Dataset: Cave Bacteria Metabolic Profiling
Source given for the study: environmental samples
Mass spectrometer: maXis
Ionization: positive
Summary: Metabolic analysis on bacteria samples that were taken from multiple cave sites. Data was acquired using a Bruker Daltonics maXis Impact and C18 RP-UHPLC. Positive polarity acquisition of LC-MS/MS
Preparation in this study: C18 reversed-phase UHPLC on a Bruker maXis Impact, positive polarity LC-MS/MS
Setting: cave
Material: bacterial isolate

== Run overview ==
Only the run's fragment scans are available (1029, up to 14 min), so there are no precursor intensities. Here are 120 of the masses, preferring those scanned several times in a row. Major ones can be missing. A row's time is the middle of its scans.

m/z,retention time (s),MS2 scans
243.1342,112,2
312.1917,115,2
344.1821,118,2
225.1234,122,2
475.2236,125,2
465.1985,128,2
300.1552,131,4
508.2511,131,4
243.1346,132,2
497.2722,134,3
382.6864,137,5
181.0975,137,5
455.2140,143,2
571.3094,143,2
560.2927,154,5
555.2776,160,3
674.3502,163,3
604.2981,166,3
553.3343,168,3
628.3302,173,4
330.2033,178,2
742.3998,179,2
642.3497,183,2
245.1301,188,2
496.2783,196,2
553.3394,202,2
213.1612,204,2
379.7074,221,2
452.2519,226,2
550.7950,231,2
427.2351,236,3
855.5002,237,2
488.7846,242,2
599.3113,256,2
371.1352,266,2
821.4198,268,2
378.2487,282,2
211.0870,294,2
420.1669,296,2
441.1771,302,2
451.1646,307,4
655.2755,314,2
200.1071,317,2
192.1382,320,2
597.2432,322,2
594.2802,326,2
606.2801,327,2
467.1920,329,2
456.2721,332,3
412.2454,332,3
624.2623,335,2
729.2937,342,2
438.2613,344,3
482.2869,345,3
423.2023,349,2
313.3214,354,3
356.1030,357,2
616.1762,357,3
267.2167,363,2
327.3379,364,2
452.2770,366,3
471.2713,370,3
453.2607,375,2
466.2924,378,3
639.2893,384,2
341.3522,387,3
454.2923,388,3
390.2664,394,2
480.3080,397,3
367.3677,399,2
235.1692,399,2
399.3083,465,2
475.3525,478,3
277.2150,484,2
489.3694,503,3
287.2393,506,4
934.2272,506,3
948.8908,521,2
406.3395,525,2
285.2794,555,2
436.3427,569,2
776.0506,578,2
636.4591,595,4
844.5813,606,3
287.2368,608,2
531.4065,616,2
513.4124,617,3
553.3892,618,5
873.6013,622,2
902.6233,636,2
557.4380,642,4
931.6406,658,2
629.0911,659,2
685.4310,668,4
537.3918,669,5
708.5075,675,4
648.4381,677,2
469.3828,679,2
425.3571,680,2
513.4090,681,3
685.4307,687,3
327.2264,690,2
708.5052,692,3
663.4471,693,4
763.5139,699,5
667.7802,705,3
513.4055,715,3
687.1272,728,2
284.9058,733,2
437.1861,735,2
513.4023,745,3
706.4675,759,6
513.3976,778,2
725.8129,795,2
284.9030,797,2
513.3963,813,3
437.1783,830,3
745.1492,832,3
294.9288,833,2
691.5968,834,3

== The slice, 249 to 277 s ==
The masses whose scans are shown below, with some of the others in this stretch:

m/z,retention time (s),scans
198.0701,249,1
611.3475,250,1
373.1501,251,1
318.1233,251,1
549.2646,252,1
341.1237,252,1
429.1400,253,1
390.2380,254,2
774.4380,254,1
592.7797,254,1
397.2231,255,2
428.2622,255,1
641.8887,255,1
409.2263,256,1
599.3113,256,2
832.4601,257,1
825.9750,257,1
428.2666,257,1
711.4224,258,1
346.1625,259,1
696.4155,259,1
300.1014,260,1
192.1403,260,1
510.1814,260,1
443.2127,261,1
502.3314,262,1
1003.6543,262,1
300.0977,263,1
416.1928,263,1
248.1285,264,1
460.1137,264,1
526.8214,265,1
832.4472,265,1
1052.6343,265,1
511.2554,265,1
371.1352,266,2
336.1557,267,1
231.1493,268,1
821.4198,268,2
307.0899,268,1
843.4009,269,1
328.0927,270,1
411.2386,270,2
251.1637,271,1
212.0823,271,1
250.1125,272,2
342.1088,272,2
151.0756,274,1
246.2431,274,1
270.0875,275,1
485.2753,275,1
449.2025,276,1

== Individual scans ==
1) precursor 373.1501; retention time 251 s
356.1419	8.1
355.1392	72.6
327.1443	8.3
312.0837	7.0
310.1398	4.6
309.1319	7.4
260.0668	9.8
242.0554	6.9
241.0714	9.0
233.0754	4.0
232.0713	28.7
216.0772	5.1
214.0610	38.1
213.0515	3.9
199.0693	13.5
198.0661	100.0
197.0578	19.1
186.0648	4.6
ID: Best ion formula, uncertain: C18H21N4O5+. A better scan would help confirm this.
Peak assignments:
- 186.0648 C10H8N3O+ (loss of C8H13NO4)
- 198.0661 C11H8N3O+ (loss of C7H13NO4)
- 214.0610 C11H8N3O2+ (loss of C7H13NO3)
- 216.0772 C11H10N3O2+ (loss of C7H11NO3)
- 232.0713 C11H10N3O3+ (loss of C7H11NO2)
- 241.0714 C12H9N4O2+ (loss of C6H12O3)
- 242.0554 C12H8N3O3+ (loss of C6H13NO2)
- 260.0668 C12H10N3O4+ (loss of C6H11NO)
- 312.0837 C17H14NO5+ (loss of CH7N3)
- 327.1443 C17H19N4O3+ (loss of CH2O2)
- 355.1392 C18H19N4O4+ (loss of H2O)

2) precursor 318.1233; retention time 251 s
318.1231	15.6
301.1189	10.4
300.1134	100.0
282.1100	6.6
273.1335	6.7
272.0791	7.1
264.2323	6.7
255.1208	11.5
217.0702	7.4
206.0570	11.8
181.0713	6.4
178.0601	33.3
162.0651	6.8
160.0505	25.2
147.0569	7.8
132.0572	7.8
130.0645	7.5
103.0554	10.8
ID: Precursor loses H2O to 300.1134. No formula scored well. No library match.

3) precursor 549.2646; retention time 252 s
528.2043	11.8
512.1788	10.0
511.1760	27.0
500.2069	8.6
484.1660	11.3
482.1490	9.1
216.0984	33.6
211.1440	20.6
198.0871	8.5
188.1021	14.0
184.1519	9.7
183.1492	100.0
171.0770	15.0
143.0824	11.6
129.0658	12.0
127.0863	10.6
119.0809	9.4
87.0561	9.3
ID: Low-mass fragments fit 87.0561 C3H7N2O+. No formula scored well. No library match.

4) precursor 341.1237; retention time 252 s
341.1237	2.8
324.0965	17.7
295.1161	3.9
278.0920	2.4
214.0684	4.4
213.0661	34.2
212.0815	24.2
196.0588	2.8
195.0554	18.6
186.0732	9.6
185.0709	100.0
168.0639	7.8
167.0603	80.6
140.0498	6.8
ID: Likely formula C17H16N4O4 ([M+H]+, ion C17H17N4O4+).
Candidates for C17H16N4O4 [M+H]+, with the chance of each:
- NC(=O)CCC(NC(=O)c1cc2c(cn1)[nH]c1ccccc12)C(=O)O, p=0.19
- NC(=O)CCC(NC(=O)c1nccc2c1[nH]c1ccccc12)C(=O)O (in silico), p=0.06
- something else, p=0.75
Peak assignments:
- 140.0498 C10H6N+
- 167.0603 C11H7N2+ (loss of C6H10N2O4)
- 185.0709 C11H9N2O+ (loss of C6H8N2O3)
- 195.0554 C12H7N2O+ (loss of C5H10N2O3)
- 212.0815 C12H10N3O+ (loss of C5H7NO3)
- 213.0661 C12H9N2O2+ (loss of C5H8N2O2)
- 324.0965 C17H14N3O4+ (loss of NH3)
- 341.1237 C17H17N4O4+ precursor

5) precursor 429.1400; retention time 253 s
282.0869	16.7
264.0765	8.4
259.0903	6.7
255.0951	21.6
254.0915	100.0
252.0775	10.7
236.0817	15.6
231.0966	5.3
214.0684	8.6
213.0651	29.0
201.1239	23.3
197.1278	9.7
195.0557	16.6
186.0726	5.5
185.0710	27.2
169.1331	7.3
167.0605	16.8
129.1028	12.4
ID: Likely formula C20H20N4O7 ([M+H]+, ion C20H21N4O7+).
Candidates for C20H20N4O7 [M+H]+, with the chance of each:
- O=C(O)CCC(NC(=O)C(CO)NC(=O)c1cc2c(cn1)[nH]c1ccccc12)C(=O)O (in silico), p=0.22
- something else, p=0.78
Peak assignments:
- 129.1028 C6H13N2O+
- 167.0605 C11H7N2+
- 185.0710 C11H9N2O+
- 195.0557 C12H7N2O+
- 213.0651 C12H9N2O2+
- 231.0966 C9H15N2O5+ (loss of C11H6N2O2)
- 236.0817 C14H10N3O+ (loss of C6H11NO6)
- 252.0775 C14H10N3O2+ (loss of C6H11NO5)
- 254.0915 C14H12N3O2+ (loss of C6H9NO5)
- 259.0903 C10H15N2O6+ (loss of C10H6N2O)
- 264.0765 C15H10N3O2+ (loss of C5H11NO5)
- 282.0869 C15H12N3O3+ (loss of C5H9NO4)

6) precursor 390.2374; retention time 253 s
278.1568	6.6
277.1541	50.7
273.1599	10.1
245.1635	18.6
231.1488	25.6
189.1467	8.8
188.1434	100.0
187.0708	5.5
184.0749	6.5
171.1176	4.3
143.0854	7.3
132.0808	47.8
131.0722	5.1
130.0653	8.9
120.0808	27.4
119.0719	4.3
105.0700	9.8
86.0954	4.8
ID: Best ion formula, uncertain: C21H32N3O4+.
Peak assignments:
- 86.0954 C5H12N+
- 105.0700 C8H9+
- 119.0719 C5H11O3+
- 120.0808 C8H10N+
- 130.0653 C9H8N+
- 131.0722 C6H11O3+
- 132.0808 C9H10N+
- 143.0854 C11H11+
- 171.1176 C13H15+
- 184.0749 C12H10NO+
- 187.0708 C7H11N2O4+
- 188.1434 C13H18N+
- 231.1488 C14H19N2O+ (loss of C7H13NO3)
- 245.1635 C15H21N2O+ (loss of C6H11NO3)
- 273.1599 C16H21N2O2+ (loss of C5H11NO2)
- 277.1541 C15H21N2O3+ (loss of C6H11NO)

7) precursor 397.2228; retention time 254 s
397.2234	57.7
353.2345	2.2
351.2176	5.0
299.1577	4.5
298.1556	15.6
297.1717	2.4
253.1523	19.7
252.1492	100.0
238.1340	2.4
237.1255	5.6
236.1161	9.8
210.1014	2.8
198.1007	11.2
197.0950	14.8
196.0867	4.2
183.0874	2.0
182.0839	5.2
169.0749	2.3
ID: Ranked ion formulas (unconfirmed): C22H29N4O3+ 0.42. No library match.

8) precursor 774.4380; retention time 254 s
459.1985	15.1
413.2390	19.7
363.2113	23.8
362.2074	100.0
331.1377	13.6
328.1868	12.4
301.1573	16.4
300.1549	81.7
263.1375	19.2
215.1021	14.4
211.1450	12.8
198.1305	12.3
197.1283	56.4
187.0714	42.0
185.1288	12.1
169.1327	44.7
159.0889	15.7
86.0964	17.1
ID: Low-mass fragments fit 86.0964 C5H12N+. Commonly read as 86.0964 (leucine or isoleucine immonium), though other structures fit. No formula scored well. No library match.

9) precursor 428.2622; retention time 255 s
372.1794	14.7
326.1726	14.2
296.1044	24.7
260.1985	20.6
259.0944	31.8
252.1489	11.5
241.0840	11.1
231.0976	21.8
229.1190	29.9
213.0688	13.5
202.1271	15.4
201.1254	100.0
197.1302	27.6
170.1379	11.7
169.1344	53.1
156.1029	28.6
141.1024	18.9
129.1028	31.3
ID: No formula scored well. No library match.

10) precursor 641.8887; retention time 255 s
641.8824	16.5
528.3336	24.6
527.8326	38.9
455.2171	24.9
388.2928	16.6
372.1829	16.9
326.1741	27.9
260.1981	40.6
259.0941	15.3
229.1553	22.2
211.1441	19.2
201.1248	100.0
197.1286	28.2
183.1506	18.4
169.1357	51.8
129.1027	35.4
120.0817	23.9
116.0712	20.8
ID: Low-mass fragments fit 116.0712 C5H10NO2+. No formula scored well. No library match.

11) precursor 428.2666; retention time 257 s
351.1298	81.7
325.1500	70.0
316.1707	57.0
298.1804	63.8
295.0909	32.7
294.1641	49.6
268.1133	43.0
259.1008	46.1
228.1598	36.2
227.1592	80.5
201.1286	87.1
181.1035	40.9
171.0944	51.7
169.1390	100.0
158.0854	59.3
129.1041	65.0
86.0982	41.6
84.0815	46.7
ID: Low-mass fragments fit 129.1041 C6H13N2O+, 86.0982 C5H12N+, 84.0815 C5H10N+. Commonly read as 86.0982 (leucine or isoleucine immonium), 84.0815 (lysine or pipecolate immonium), though other structures fit. No formula scored well. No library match.

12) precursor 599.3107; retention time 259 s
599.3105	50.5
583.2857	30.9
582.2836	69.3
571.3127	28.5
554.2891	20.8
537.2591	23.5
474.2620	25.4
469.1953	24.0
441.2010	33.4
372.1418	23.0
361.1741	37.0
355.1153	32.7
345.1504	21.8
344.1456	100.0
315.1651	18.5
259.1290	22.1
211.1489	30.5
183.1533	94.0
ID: Precursor loses NH3 to 582.2836, CO to 571.3127, CH3NO to 554.2891. No formula scored well. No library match.

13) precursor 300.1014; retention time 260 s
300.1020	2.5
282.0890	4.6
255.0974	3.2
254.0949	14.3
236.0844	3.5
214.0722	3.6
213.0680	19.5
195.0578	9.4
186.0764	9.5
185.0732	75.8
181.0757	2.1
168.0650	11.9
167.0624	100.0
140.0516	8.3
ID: Likely formula C15H13N3O4 ([M+H]+, ion C15H14N3O4+). A better scan would help confirm this.
Candidates for C15H13N3O4 [M+H]+, with the chance of each:
- O=C(NC(CO)C(=O)O)c1cc2c(cn1)[nH]c1ccccc12 (in silico), p=0.13
- O=C(NC(CO)C(=O)O)c1nccc2c1[nH]c1ccccc12 (in silico), p=0.04
- something else, p=0.83
Peak assignments:
- 167.0624 C11H7N2+ (loss of C4H7NO4)
- 185.0732 C11H9N2O+ (loss of C4H5NO3)
- 195.0578 C12H7N2O+ (loss of C3H7NO3)
- 213.0680 C12H9N2O2+ (loss of C3H5NO2)
- 254.0949 C14H12N3O2+ (loss of CH2O2)
- 282.0890 C15H12N3O3+ (loss of H2O)

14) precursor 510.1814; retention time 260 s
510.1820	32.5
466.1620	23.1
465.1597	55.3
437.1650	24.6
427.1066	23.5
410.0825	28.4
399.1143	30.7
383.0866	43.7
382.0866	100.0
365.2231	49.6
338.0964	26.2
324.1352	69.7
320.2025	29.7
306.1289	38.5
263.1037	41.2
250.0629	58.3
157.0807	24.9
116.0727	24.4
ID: Precursor loses CH3NO to 465.1597. No formula scored well. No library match.

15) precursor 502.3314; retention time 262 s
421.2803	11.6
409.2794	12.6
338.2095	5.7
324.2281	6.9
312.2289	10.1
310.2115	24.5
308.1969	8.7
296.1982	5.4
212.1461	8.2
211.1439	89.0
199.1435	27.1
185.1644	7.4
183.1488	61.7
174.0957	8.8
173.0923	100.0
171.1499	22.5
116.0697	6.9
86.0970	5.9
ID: Low-mass fragments fit 116.0697 C5H10NO2+, 86.0970 C5H12N+. Ranked ion formulas (unconfirmed): C25H48N3O5S+ 0.09. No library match.

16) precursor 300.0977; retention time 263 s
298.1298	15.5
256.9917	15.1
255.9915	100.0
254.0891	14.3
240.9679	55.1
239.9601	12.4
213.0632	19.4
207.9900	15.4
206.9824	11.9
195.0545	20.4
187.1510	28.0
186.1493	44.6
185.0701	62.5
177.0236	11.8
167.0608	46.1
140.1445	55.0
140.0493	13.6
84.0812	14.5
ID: Ion formula C15H14N3O4+; adduct and structure open. A better scan would help confirm this. Much of the strong signal is not assigned to this ion.

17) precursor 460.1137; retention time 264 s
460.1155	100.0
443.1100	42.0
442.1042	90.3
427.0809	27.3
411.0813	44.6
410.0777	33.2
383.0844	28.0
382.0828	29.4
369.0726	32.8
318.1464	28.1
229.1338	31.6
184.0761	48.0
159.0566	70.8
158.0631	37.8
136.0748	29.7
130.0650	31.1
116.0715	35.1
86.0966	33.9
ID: Precursor loses H2O to 442.1042. Low-mass fragments fit 116.0715 C5H10NO2+, 86.0966 C5H12N+. Ranked ion formulas (unconfirmed): C15H28NO11P2+ 0.13; C21H22N3O7S+ 0.09. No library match.

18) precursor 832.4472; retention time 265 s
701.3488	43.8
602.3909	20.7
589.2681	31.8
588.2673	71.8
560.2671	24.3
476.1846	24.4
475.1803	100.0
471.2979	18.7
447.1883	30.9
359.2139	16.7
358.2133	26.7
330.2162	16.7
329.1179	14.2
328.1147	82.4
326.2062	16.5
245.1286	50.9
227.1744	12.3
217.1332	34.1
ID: No formula scored well. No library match.

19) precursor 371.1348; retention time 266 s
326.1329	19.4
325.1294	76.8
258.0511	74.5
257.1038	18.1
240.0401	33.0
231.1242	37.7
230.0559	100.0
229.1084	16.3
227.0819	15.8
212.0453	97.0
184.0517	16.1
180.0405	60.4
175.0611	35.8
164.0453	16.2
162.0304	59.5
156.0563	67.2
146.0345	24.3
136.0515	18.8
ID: Precursor loses CH2O2 to 325.1294. Ranked ion formulas (unconfirmed): C18H19N4O5+ 0.33. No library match.

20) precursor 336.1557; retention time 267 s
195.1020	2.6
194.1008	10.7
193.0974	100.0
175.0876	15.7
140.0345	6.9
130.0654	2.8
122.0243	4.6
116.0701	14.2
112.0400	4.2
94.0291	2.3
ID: Likely formula C16H21N3O5 ([M+H]+, ion C16H22N3O5+).
Peak assignments:
- 112.0400 C5H6NO2+
- 116.0701 C5H10NO2+
- 122.0243 C6H4NO2+
- 140.0345 C6H6NO3+ (loss of C10H16N2O2)
- 175.0876 C10H11N2O+ (loss of C6H11NO4)
- 193.0974 C10H13N2O2+ (loss of C6H9NO3)

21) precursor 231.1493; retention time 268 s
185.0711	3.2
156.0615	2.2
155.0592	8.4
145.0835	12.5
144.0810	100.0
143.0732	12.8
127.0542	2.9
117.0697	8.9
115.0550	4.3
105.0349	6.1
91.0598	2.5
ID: Likely formula C14H18N2O ([M+H]+, ion C14H19N2O+). Likely class: Indoles and derivatives.
Candidates for C14H18N2O [M+H]+, with the chance of each:
- N-[2-(1H-indol-3-yl)ethyl]-2-methylpropanamide, CC(C)C(=O)NCCc1c[nH]c2ccccc12, p=0.07
- tryptamine-C4:0, CCCC(=O)NCCc1c[nH]c2ccccc12, p=0.06
- something else, p=0.87
Peak assignments:
- 105.0349 C7H5O+ (loss of C7H14N2)
- 115.0550 C9H7+ (loss of C5H12N2O)
- 117.0697 C9H9+ (loss of C5H10N2O)
- 144.0810 C10H10N+ (loss of C4H9NO)

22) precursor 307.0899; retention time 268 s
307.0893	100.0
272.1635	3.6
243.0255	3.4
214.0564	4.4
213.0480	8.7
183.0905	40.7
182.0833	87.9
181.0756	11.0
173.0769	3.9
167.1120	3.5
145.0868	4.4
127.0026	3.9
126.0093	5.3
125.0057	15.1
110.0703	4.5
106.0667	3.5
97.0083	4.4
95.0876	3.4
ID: Best ion formula, uncertain: C18H15N2OS+.
Peak assignments:
- 125.0057 C6H5OS+ (loss of C12H10N2)
- 181.0756 C12H9N2+ (loss of C6H6OS)
- 183.0905 C12H11N2+ (loss of C6H4OS)
- 213.0480 C12H9N2S+ (loss of C6H6O)
- 307.0893 C18H15N2OS+ precursor

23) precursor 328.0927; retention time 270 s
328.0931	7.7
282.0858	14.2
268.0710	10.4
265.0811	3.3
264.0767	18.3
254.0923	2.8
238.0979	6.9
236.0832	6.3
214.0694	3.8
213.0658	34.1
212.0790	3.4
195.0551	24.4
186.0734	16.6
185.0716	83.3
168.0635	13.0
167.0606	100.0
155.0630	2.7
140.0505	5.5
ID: Likely formula C16H13N3O5 ([M+H]+, ion C16H14N3O5+). Likely class: Carboxylic acids and derivatives.
Candidates for C16H13N3O5 [M+H]+, with the chance of each:
- O=C(O)CC(NC(=O)c1nccc2c1[nH]c1ccccc12)C(=O)O (in silico), p=0.14
- O=C(O)CC(NC(=O)c1cc2c(cn1)[nH]c1ccccc12)C(=O)O (in silico), p=0.07
- something else, p=0.79
Peak assignments:
- 140.0505 C10H6N+ (loss of C6H8N2O5)
- 167.0606 C11H7N2+ (loss of C5H7NO5)
- 185.0716 C11H9N2O+ (loss of C5H5NO4)
- 195.0551 C12H7N2O+ (loss of C4H7NO4)
- 213.0658 C12H9N2O2+ (loss of C4H5NO3)
- 236.0832 C14H10N3O+ (loss of C2H4O4)
- 238.0979 C14H12N3O+ (loss of C2H2O4)
- 264.0767 C15H10N3O2+ (loss of CH2O2 + H2O)
- 268.0710 C14H10N3O3+ (loss of C2H4O2)
- 282.0858 C15H12N3O3+ (loss of CH2O2)
- 328.0931 C16H14N3O5+ precursor

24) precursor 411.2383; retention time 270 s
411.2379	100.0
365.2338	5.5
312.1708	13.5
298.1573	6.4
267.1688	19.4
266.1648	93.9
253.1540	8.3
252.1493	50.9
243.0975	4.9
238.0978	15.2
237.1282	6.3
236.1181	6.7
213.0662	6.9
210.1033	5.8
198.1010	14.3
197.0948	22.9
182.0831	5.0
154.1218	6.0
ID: Ranked ion formulas (unconfirmed): C23H31N4O3+ 0.40. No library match.

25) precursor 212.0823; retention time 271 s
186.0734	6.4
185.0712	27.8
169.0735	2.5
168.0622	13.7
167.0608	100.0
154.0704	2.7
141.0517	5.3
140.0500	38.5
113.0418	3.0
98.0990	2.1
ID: Likely formula C12H9N3O ([M+H]+, ion C12H10N3O+).
Candidates for C12H9N3O [M+H]+, with the chance of each:
- 9H-Pyrido[3,4-b]indole-1-carboxamide, NC(=O)c1nccc2c1[nH]c1ccccc12, p=0.32
- 9H-pyrido[3,4-b]indole-3-carboxamide, NC(=O)c1cc2c(cn1)[nH]c1ccccc12, p=0.11
- 1H-indeno[1,2-b]pyrazine-2-carboxamide, NC(=O)c1cnc2c3ccccc3cc-2[nH]1, p=0.05
- something else, p=0.52
Peak assignments:
- 140.0500 C10H6N+ (loss of C2H4N2O)
- 167.0608 C11H7N2+ (loss of CH3NO)
- 185.0712 C11H9N2O+ (loss of HCN)

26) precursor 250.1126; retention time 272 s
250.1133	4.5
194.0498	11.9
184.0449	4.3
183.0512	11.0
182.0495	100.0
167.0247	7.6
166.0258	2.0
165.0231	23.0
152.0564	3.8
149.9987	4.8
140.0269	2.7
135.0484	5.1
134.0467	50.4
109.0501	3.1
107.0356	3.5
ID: Likely formula C11H15N5S ([M+H]+, ion C11H16N5S+).
Candidates for C11H15N5S [M+H]+, with the chance of each:
- N-(3-methylbut-2-enyl)-2-methylsulfanyl-7H-purin-6-amine, CSc1nc(NCC=C(C)C)c2[nH]cnc2n1, p=0.34
- something else, p=0.66
Peak assignments:
- 134.0467 C5H4N5+ (loss of C6H12S)
- 165.0231 C6H5N4S+ (loss of C5H11N)
- 182.0495 C6H8N5S+ (loss of C5H8)
- 194.0498 C7H8N5S+ (loss of C4H8)
- 250.1133 C11H16N5S+ precursor

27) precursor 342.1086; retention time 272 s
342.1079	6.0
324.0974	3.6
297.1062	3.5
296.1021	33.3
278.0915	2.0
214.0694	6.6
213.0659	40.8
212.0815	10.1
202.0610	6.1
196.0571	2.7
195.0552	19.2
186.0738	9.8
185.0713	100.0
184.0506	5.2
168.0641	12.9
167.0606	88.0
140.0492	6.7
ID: Likely formula C17H15N3O5 ([M+H]+, ion C17H16N3O5+).
Candidates for C17H15N3O5 [M+H]+, with the chance of each:
- O=C(O)CCC(NC(=O)c1cc2c(cn1)[nH]c1ccccc12)C(=O)O (in silico), p=0.12
- O=C(O)CCC(NC(=O)c1nccc2c1[nH]c1ccccc12)C(=O)O (in silico), p=0.08
- something else, p=0.80
Peak assignments:
- 140.0492 C10H6N+
- 167.0606 C11H7N2+ (loss of C6H9NO5)
- 184.0506 C10H6N3O+ (loss of C7H10O4)
- 185.0713 C11H9N2O+ (loss of C6H7NO4)
- 195.0552 C12H7N2O+ (loss of C5H9NO4)
- 202.0610 C10H8N3O2+ (loss of C7H8O3)
- 212.0815 C12H10N3O+ (loss of C5H6O4)
- 213.0659 C12H9N2O2+ (loss of C5H7NO3)
- 296.1021 C16H14N3O3+ (loss of CH2O2)
- 342.1079 C17H16N3O5+ precursor

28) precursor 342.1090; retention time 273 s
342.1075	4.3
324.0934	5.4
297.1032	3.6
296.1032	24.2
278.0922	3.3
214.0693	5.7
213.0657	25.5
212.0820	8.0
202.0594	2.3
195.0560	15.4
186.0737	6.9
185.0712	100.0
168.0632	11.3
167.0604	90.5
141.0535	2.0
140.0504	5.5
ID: Likely formula C17H15N3O5 ([M+H]+, ion C17H16N3O5+).
Candidates for C17H15N3O5 [M+H]+, with the chance of each:
- O=C(O)CCC(NC(=O)c1cc2c(cn1)[nH]c1ccccc12)C(=O)O (in silico), p=0.12
- O=C(O)CCC(NC(=O)c1nccc2c1[nH]c1ccccc12)C(=O)O (in silico), p=0.08
- something else, p=0.80
Peak assignments:
- 140.0504 C10H6N+
- 167.0604 C11H7N2+ (loss of C6H9NO5)
- 185.0712 C11H9N2O+ (loss of C6H7NO4)
- 195.0560 C12H7N2O+ (loss of C5H9NO4)
- 212.0820 C12H10N3O+ (loss of C5H6O4)
- 213.0657 C12H9N2O2+ (loss of C5H7NO3)
- 296.1032 C16H14N3O3+ (loss of CH2O2)
- 342.1075 C17H16N3O5+ precursor

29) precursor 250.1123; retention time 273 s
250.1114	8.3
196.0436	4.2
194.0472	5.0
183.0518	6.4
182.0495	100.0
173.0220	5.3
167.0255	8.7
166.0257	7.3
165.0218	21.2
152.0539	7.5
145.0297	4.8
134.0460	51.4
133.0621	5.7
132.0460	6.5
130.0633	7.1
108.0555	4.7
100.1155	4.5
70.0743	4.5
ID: Likely formula C11H15N5S ([M+H]+, ion C11H16N5S+).
Candidates for C11H15N5S [M+H]+, with the chance of each:
- N-(3-methylbut-2-enyl)-2-methylsulfanyl-7H-purin-6-amine, CSc1nc(NCC=C(C)C)c2[nH]cnc2n1, p=0.34
- something else, p=0.66
Peak assignments:
- 108.0555 C5H6N3+ (loss of C6H10N2S)
- 130.0633 C9H8N+ (loss of C2H8N4S)
- 134.0460 C5H4N5+ (loss of C6H12S)
- 152.0539 C8H10NS+ (loss of C3H6N4)
- 165.0218 C6H5N4S+ (loss of C5H11N)
- 182.0495 C6H8N5S+ (loss of C5H8)
- 250.1114 C11H16N5S+ precursor

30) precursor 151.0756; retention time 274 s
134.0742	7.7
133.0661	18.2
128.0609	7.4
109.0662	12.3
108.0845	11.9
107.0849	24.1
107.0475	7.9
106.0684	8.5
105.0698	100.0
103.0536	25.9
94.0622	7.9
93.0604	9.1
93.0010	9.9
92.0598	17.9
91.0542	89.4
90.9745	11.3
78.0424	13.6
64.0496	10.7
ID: Likely formula C9H10O2 ([M+H]+, ion C9H11O2+).
Candidates for C9H10O2 [M+H]+, with the chance of each:
- 3,5-dimethylbenzoic acid, Cc1cc(C)cc(C(=O)O)c1, p=0.12
- 3,4-Dimethylbenzoic acid, Cc1ccc(C(=O)O)cc1C, p=0.05
- 2,4-dimethylbenzoic acid, Cc1ccc(C(=O)O)c(C)c1, p=0.04
- something else, p=0.79
Peak assignments:
- 91.0542 C7H7+ (loss of C2H4O2)
- 103.0536 C8H7+ (loss of CH4O2)
- 105.0698 C8H9+ (loss of CH2O2)
- 107.0475 C7H7O+ (loss of C2H4O)
- 107.0849 C8H11+ (loss of CO2)
- 109.0662 C7H9O+ (loss of C2H2O)
- 133.0661 C9H9O+ (loss of H2O)

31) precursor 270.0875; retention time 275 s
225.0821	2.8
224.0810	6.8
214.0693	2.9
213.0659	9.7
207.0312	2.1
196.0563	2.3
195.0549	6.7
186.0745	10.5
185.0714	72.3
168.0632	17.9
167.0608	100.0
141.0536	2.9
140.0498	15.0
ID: Likely formula C14H11N3O3 ([M+H]+, ion C14H12N3O3+). Likely class: Carboxylic acids and derivatives.
Candidates for C14H11N3O3 [M+H]+, with the chance of each:
- O=C(O)CNC(=O)c1cc2c(cn1)[nH]c1ccccc12 (in silico), p=0.09
- O=C(O)CNC(=O)c1nccc2c1[nH]c1ccccc12 (in silico), p=0.08
- something else, p=0.83
Peak assignments:
- 140.0498 C10H6N+ (loss of C4H6N2O3)
- 167.0608 C11H7N2+ (loss of C3H5NO3)
- 185.0714 C11H9N2O+ (loss of C3H3NO2)
- 195.0549 C12H7N2O+ (loss of C2H5NO2)
- 213.0659 C12H9N2O2+ (loss of C2H3NO)
- 224.0810 C13H10N3O+ (loss of CH2O2)

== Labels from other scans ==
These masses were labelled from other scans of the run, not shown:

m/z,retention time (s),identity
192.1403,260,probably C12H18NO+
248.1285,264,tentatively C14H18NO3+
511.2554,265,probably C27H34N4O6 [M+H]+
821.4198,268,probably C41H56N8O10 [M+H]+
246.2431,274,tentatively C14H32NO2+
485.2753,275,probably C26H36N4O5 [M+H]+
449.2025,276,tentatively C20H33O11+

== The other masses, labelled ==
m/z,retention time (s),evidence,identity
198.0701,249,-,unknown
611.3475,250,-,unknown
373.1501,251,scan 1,tentatively C18H21N4O5+
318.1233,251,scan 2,unknown
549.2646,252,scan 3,unknown
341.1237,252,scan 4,probably C17H16N4O4 [M+H]+
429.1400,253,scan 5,probably C20H20N4O7 [M+H]+
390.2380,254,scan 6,tentatively C21H32N3O4+
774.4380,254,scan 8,unknown
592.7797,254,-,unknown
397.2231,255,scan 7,unknown
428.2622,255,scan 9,unknown
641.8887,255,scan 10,unknown
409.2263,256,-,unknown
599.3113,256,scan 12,unknown
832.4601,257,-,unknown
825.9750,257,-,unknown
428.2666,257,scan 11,unknown
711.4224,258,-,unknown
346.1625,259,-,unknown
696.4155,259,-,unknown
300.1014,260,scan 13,probably C15H13N3O4 [M+H]+
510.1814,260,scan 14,unknown
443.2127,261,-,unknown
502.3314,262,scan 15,unknown
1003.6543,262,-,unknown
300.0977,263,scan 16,probably C15H14N3O4+ (the spectrum may be mixed)
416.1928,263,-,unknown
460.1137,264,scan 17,unknown
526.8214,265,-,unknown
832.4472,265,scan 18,unknown
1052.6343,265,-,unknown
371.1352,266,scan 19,unknown
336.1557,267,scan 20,probably C16H21N3O5 [M+H]+
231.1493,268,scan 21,probably C14H18N2O [M+H]+
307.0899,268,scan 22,tentatively C18H15N2OS+
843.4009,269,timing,probably [M+Na]+ of the molecule that gives 821.4198 (C41H56N8O10)
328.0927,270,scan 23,probably C16H13N3O5 [M+H]+
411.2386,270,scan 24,unknown
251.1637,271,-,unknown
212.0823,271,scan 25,probably C12H9N3O [M+H]+
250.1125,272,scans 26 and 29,probably C11H15N5S [M+H]+
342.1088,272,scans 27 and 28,probably C17H15N3O5 [M+H]+
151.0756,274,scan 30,probably C9H10O2 [M+H]+
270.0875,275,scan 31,probably C14H11N3O3 [M+H]+

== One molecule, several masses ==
- At 268 s, 2 masses probably come from one molecule, C41H56N8O10: 821.4198 [M+H]+ and 843.4009 [M+Na]+.